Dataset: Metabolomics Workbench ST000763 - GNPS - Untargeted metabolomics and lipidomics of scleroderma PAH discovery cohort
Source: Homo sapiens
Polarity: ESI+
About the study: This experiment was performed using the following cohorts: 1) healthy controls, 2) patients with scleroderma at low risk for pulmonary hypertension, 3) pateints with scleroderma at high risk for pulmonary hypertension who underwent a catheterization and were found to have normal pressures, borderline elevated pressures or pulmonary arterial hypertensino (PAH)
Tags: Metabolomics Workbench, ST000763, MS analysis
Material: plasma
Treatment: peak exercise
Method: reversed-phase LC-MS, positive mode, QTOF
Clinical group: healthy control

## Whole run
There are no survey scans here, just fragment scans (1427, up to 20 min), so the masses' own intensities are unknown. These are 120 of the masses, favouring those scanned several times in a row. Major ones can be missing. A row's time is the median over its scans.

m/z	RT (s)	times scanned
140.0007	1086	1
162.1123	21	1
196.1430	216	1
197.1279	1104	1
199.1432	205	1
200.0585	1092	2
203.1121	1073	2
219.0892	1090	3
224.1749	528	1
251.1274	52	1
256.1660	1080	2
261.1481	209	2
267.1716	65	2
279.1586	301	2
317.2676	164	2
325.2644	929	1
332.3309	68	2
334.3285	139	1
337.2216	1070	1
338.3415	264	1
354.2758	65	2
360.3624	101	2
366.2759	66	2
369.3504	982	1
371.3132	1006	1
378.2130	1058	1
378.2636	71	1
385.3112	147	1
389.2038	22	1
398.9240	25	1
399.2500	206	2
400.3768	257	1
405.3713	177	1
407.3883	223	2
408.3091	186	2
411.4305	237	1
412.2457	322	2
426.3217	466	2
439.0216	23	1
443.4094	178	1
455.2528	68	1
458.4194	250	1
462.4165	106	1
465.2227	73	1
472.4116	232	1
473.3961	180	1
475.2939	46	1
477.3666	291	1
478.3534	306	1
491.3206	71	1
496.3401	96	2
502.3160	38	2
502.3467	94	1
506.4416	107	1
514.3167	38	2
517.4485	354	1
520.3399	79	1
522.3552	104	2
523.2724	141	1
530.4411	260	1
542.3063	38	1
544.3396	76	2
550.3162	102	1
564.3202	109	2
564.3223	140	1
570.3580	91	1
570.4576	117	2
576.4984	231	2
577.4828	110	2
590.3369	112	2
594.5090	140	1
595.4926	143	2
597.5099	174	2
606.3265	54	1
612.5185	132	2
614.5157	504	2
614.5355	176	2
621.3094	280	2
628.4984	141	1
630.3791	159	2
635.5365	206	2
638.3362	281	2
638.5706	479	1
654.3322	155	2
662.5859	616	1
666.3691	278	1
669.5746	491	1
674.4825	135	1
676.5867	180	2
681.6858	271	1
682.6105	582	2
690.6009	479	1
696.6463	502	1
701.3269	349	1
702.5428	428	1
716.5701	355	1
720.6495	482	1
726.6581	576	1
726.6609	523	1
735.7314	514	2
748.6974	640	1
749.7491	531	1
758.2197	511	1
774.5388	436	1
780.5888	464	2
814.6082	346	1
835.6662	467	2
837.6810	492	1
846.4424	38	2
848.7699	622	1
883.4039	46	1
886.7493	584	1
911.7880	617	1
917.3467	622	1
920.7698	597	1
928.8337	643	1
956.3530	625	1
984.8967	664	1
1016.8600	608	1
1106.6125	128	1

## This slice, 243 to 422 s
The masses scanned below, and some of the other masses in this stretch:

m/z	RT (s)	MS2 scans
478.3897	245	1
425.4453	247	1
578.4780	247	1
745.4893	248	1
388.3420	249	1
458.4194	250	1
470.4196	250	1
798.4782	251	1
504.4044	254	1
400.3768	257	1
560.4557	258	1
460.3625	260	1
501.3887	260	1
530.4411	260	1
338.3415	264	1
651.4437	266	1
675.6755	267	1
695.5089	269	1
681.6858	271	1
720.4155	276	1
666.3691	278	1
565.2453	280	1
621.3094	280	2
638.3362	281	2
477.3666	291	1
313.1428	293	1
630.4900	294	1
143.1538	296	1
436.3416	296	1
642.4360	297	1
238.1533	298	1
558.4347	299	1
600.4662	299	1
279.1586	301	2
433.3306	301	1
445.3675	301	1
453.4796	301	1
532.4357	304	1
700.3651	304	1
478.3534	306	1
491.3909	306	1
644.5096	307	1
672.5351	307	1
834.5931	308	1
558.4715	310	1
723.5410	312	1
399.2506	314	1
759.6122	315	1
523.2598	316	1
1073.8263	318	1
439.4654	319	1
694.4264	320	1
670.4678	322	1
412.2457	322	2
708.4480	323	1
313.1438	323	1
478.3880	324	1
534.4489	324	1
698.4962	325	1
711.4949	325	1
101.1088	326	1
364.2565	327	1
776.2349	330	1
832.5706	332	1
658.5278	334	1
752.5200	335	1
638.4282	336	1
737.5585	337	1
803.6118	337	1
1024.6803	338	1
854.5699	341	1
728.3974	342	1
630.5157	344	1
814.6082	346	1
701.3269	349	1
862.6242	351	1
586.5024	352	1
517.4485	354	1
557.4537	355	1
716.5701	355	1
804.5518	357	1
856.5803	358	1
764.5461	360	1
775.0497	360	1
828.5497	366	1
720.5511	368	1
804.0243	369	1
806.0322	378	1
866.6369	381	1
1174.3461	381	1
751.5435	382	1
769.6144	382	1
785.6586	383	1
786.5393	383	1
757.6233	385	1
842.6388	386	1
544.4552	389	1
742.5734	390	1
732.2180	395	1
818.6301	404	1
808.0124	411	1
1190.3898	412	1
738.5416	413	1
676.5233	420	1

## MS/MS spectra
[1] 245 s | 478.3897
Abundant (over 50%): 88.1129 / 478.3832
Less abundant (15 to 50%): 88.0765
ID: Tentative formulas, best first: C29H52NO4+, score 0.57. The first would be C29H51NO4 as [M+H]+. Under C29H52NO4+: fragments: 88.1129 C5H14N+, 88.0765 C4H10NO+. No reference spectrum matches.

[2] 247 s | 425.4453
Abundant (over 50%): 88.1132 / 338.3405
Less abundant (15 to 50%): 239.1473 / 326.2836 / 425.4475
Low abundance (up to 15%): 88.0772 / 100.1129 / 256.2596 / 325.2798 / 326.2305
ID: Ion formula probably C27H57N2O+. This scan alone may not settle the call.

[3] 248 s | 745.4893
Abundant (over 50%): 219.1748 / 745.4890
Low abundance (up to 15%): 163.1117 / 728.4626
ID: Precursor loses NH3 to 728.4626. Assigned ions: 728.4626 C44H62N3O6+, 219.1748 C15H23O+, 163.1117 C11H15O+. [M+NH4]+ of C44H61N3O6; best candidate, uncertain: CC(C)(C)c1cc(Cn2c(=O)n(Cc3cc(C(C)(C)C)c(O)c(C(C)(C)C)c3)c(=O)n(Cc3cc(C(C)(C)C)c(O)c(C(C)(C)C)c3)c2=O)ccc1O. Class: Benzene and substituted derivatives.
Ranked candidates for C44H61N3O6 [M+NH4]+:
- CC(C)(C)c1cc(Cn2c(=O)n(Cc3cc(C(C)(C)C)c(O)c(C(C)(C)C)c3)c(=O)n(Cc3cc(C(C)(C)C)c(O)c(C(C)(C)C)c3)c2=O)ccc1O, p=0.67
- other, p=0.33

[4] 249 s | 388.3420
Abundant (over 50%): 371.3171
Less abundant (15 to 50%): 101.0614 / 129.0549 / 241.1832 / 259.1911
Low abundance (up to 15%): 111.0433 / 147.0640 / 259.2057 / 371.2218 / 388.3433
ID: Precursor loses NH3 to 371.3171. Ion formula probably C22H46NO4+. This ion alone may not settle the call.

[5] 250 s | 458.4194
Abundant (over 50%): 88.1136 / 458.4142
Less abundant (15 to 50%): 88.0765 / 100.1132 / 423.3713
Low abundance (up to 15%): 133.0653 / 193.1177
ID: Low-mass fragments fit 100.1132 C6H14N+, 88.0765 C4H10NO+. No confident formula. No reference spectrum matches.

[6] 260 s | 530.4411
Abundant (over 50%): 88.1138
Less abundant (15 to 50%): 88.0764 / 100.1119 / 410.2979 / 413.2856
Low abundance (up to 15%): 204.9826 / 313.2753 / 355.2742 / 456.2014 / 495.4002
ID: Low-mass fragments fit 100.1119 C6H14N+, 88.0764 C4H10NO+. No confident formula. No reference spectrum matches.

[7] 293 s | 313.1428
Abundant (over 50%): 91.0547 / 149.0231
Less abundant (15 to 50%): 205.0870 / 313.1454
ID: Likely Benzyl butyl phthalate, CCCCOC(=O)c1ccccc1C(=O)OCc1ccccc1 or a close isomer (C19H20O4, [M+H]+). Class: Benzene and substituted derivatives.
Ranked candidates for C19H20O4 [M+H]+:
- Benzyl butyl phthalate, CCCCOC(=O)c1ccccc1C(=O)OCc1ccccc1, p=0.45
- other, p=0.55

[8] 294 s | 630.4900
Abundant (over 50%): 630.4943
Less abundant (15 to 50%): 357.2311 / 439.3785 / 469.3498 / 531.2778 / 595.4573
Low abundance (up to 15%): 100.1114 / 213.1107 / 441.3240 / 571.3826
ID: Ion formula probably C35H68NO8+.

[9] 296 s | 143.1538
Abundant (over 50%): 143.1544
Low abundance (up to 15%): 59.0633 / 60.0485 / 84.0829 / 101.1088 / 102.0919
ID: Ion formula probably C8H19N2+. This spectrum alone may not be enough to confirm it.

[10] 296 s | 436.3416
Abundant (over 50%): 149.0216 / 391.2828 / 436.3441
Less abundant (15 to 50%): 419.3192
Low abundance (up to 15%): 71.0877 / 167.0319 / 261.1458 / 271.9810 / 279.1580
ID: Precursor loses C2H7N to 391.2828. Ion formula C26H46NO4+; adduct and structure open. This scan alone may not settle the call.

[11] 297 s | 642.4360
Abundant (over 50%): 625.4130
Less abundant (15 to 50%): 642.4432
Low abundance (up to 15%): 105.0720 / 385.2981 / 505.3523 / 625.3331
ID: Precursor loses NH3 to 625.4130. Assigned product ions: 625.4130 C38H57O7+, 505.3523 C30H49O6+. Ion formula probably C38H60NO7+.
Ranked candidates for C38H56O7 [M+NH4]+:
- CCCCCCCCCCCCCCCC(=O)OCC(O)C1OC(c2ccc(C)cc2)OC2COC(c3ccc(C)cc3)OC21 (in silico), p=0.10
- other, p=0.90

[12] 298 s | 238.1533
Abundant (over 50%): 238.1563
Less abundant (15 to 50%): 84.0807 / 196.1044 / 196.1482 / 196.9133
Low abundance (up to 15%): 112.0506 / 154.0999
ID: Ion formula probably C12H20N3O2+. This scan alone may not settle the call.

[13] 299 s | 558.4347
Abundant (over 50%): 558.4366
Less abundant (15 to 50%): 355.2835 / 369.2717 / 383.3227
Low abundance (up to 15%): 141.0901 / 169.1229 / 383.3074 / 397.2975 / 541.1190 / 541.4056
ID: Assigned product ions: 397.2975 C23H41O5+, 355.2835 C21H39O4+, 169.1229 C10H17O2+. Ion formula probably C31H60NO7+.

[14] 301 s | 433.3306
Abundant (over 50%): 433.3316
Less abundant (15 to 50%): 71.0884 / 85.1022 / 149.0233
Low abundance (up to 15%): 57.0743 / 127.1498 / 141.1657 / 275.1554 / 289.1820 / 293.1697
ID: Likely formula C27H44O4 ([M+H]+, ion C27H45O4+). This scan alone may not settle the call.
Ranked candidates for C27H44O4 [M+H]+:
- CC(CCCOC(=O)c1ccccc1C(=O)OCCC(C)CC(C)(C)C)CC(C)(C)C (in silico), p=0.07
- CCCOC(=O)CCC(C)C1CCC2C3CCC4CC(=O)CCC4(C)C3CC(O)C12C, p=0.04
- CC(C)CCCCCCCOC(=O)c1ccccc1C(=O)OCCCCCCC(C)C, p=0.03
- other, p=0.86

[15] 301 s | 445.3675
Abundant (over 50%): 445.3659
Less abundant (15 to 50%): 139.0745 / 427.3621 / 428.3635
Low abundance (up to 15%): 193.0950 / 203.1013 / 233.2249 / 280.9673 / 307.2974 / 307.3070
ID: Assigned ions: 233.2249 C17H29+, 139.0745 C8H11O2+. Ion formula probably C29H49O3+.

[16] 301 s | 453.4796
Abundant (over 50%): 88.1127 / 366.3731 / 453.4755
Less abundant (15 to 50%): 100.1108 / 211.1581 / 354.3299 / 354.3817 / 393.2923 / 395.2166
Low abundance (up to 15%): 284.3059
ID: Low-mass fragments fit 88.1127 C5H14N+. Tentative formulas, best first: C29H61N2O+, score 0.11. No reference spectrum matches.

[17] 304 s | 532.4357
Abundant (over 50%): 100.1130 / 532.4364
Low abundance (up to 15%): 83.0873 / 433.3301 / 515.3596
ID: Tentative formulas, best first: C33H58NO4+, score 0.67. Under C33H58NO4+: assigned ions: 433.3301 C27H45O4+, 100.1130 C6H14N+. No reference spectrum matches.

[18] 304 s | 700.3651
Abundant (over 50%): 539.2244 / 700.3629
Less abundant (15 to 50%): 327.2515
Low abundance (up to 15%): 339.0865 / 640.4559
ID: Tentative formulas, best first: C45H50NO6+, score 0.17. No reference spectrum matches.

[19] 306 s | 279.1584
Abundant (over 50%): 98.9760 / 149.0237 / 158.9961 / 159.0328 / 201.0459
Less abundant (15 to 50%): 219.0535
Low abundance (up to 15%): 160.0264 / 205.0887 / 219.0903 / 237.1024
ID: Probably not a sample metabolite as such: calcium adduct ion, CaC10H27N2O4+.

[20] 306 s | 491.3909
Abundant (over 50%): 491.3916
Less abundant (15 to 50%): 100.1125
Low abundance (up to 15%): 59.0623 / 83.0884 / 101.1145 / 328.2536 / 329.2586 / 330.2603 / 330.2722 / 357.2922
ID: Ion formula probably C30H52NO4+. What was isolated is the M+1 isotope of that ion.

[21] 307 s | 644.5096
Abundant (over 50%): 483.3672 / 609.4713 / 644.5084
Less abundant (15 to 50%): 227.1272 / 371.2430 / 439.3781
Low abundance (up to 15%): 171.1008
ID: Precursor loses H2O + NH3 to 609.4713. Fragment formulas: 609.4713 C36H65O7+, 483.3672 C28H51O6+, 439.3781 C27H51O4+, 371.2430 C20H35O6+, 227.1272 C12H19O4+, 171.1008 C9H15O3+. Ion formula probably C36H70NO8+.

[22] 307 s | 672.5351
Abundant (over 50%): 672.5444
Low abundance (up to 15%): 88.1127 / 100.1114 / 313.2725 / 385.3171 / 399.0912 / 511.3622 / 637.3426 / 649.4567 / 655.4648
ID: Low-mass fragments fit 100.1114 C6H14N+, 88.1127 C5H14N+. No confident formula. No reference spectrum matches.

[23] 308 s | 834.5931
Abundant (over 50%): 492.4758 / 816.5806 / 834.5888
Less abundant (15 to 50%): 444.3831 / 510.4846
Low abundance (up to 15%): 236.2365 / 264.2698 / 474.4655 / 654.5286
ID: Precursor loses H2O to 816.5806, C12H20O10 to 510.4846. Fragment formulas: 816.5806 C44H82NO12+, 492.4758 C32H62NO2+. A weak lead: Hex2Cer 32:1;O2, C44H83NO13, [M+H]+.

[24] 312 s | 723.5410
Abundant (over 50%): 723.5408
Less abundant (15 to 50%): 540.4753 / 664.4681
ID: Precursor loses C3H9N to 664.4681. A weak lead: SM 34:2;O2, C39H77N2O6P, [M+Na]+.

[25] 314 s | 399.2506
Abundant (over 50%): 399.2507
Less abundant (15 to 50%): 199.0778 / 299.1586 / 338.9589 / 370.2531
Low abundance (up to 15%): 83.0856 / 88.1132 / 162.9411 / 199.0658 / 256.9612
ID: Ion formula probably C18H40O7P+. This scan alone may not settle the call.

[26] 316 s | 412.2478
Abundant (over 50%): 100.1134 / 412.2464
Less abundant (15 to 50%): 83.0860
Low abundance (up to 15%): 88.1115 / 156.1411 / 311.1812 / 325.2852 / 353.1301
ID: Low-mass fragments fit 88.1115 C5H14N+, 83.0860 C6H11+. No confident formula. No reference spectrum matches.

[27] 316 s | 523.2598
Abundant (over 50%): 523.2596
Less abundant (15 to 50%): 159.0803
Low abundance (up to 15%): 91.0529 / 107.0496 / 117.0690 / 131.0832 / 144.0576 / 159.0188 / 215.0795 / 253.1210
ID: Low-mass fragments fit 107.0496 C7H7O+. No confident formula. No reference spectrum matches.

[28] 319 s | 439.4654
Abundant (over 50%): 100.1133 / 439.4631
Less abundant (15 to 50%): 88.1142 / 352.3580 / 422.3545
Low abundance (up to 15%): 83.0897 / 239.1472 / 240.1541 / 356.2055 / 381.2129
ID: Ion formula probably C28H59N2O+. This scan alone may not settle the call.

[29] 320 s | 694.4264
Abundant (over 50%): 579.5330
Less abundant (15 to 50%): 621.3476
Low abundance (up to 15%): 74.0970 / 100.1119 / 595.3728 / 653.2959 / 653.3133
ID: Low-mass fragments fit 100.1119 C6H14N+, 74.0970 C4H12N+. No confident formula. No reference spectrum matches.

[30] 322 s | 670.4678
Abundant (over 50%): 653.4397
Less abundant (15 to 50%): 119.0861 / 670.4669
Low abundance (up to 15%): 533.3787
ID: Precursor loses NH3 to 653.4397. Assigned ions: 653.4397 C40H61O7+, 119.0861 C9H11+. Likely formula C40H60O7 ([M+NH4]+, ion C40H64NO7+).

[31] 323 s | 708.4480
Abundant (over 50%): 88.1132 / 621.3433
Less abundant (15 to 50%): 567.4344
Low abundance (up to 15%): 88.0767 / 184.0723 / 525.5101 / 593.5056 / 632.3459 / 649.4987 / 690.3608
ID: Low-mass fragments fit 88.1132 C5H14N+, 88.0767 C4H10NO+. No confident formula. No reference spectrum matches.

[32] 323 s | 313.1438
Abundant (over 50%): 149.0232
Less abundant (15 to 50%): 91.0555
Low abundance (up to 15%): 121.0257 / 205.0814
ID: Likely Benzyl butyl phthalate, CCCCOC(=O)c1ccccc1C(=O)OCc1ccccc1 or a close isomer (C19H20O4, [M+H]+). Class: Benzene and substituted derivatives. This scan alone may not settle the call.

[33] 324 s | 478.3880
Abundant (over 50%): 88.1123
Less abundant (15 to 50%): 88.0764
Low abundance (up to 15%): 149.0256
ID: Ion formula probably C29H52NO4+. Class: Steroids and steroid derivatives.

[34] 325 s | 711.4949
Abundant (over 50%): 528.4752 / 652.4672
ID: Ion formula probably C42H67N2O7+. This ion alone may not settle the call.

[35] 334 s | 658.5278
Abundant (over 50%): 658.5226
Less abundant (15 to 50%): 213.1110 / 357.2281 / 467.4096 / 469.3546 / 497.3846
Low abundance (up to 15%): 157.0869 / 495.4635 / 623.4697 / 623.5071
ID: Low-mass fragments fit 157.0869 C8H13O3+. Tentative formulas, best first: C37H72NO8+, score 0.10. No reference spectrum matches.

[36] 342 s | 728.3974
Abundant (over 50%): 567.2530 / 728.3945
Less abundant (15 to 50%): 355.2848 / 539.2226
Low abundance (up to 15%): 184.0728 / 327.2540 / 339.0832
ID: Tentative formulas, best first: C38H59NNaO11+, score 0.24. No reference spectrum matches.

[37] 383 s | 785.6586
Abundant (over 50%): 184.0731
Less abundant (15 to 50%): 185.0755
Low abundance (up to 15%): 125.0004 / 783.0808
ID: Assigned ions: 184.0731 C5H15NO4P+, 125.0004 C2H6O4P+. Probably SM 40:2;O2, C45H89N2O6P, as [M+H]+.

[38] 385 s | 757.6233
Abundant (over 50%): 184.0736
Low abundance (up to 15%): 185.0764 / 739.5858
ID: Likely formula C43H85N2O6P ([M+H]+, ion C43H86N2O6P+). Class: Sphingolipids.

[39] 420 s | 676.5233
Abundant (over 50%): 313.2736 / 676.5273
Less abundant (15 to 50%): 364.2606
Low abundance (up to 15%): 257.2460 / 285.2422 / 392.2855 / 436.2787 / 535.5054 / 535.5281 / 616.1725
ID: Peaks explained: 364.2606 C18H39NO4P+, 313.2736 C19H37O3+. C37H74NO7P, [M+H]+: PE O-32:1 or an isomer (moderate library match). Compound class: ether phosphatidylethanolamine.

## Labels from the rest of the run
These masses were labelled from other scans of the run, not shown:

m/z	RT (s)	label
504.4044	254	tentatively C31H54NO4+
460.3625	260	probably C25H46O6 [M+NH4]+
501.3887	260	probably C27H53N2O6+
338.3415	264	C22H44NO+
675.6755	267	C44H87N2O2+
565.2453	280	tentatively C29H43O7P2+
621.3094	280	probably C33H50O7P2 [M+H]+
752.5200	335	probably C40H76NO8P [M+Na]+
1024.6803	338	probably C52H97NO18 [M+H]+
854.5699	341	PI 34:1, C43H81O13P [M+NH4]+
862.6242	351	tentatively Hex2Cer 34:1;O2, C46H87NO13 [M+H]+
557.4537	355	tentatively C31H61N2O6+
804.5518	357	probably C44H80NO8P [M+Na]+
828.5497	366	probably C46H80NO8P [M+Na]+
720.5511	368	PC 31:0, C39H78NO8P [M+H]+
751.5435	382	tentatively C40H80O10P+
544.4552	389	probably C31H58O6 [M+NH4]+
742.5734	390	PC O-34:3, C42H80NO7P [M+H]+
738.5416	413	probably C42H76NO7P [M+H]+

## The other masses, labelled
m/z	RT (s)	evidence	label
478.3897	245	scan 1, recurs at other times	not assigned (perhaps background, or a peak's tail)
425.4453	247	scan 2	tentatively C27H57N2O+
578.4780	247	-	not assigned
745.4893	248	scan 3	tentatively CC(C)(C)c1cc(Cn2c(=O)n(Cc3cc(C(C)(C)C)c(O)c(C(C)(C)C)c3)c(=O)n(Cc3cc(C(C)(C)C)c(O)c(C(C)(C)C)c3)c2=O)ccc1O, C44H61N3O6 [M+NH4]+, usually a lab contaminant
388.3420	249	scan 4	tentatively C22H46NO4+
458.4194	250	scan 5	not assigned
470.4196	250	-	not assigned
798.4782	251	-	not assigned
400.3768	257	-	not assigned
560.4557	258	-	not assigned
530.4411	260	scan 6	not assigned
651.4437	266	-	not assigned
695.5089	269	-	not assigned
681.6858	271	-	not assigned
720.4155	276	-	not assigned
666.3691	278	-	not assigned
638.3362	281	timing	probably [M+NH4]+ of the molecule that gives 621.3094 (C33H50O7P2)
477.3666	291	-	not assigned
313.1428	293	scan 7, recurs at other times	likely Benzyl butyl phthalate or an isomer, C19H20O4 [M+H]+, usually a lab contaminant (perhaps background, or a peak's tail)
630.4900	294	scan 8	tentatively C35H68NO8+
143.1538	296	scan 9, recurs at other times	tentatively C8H19N2+ (perhaps background, or a peak's tail)
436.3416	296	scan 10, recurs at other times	probably C26H46NO4+ (perhaps background, or a peak's tail)
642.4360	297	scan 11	tentatively C38H60NO7+
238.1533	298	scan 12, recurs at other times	tentatively C12H20N3O2+ (perhaps background, or a peak's tail)
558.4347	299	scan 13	tentatively C31H60NO7+
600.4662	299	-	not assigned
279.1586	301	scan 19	probably a calcium adduct ion
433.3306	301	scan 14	probably C27H44O4 [M+H]+
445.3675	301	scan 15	tentatively C29H49O3+
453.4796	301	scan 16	not assigned
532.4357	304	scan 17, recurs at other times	not assigned (perhaps background, or a peak's tail)
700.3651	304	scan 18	not assigned
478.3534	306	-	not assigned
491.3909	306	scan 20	perhaps an isotope peak of C30H52NO4+
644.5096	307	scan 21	tentatively C36H70NO8+
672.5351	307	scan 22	not assigned
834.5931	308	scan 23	tentatively Hex2Cer 32:1;O2, C44H83NO13 [M+H]+
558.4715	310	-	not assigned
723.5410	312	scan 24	tentatively SM 34:2;O2, C39H77N2O6P [M+Na]+
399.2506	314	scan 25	tentatively C18H40O7P+
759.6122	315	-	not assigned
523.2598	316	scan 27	not assigned
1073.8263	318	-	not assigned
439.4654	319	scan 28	tentatively C28H59N2O+
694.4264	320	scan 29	not assigned
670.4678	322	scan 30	probably C40H60O7 [M+NH4]+
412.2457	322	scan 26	not assigned
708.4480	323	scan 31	not assigned
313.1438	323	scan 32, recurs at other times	likely Benzyl butyl phthalate or an isomer, C19H20O4 [M+H]+, usually a lab contaminant (perhaps background, or a peak's tail)
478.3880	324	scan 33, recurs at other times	tentatively C29H52NO4+ (perhaps background, or a peak's tail)
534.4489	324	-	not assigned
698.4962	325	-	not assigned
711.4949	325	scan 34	tentatively C42H67N2O7+
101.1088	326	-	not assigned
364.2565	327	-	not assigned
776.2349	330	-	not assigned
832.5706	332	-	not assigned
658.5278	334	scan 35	not assigned
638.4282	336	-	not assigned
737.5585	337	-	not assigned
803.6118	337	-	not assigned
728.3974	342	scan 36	not assigned
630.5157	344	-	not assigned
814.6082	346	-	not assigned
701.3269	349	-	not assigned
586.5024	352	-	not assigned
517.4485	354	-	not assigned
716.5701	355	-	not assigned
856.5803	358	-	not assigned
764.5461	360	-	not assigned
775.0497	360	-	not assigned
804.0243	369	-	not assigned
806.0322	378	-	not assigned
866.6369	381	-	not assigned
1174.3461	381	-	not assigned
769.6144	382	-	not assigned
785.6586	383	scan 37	likely SM 40:2;O2, C45H89N2O6P [M+H]+
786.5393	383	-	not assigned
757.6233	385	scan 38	probably C43H85N2O6P [M+H]+
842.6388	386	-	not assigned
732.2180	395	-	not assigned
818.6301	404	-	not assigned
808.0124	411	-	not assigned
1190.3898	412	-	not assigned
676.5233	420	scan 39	tentatively PE O-32:1 or an isomer, C37H74NO7P [M+H]+

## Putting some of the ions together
- At 280 s, 2 masses probably come from one molecule, C33H50O7P2: 621.3094 [M+H]+ and 638.3362 [M+NH4]+.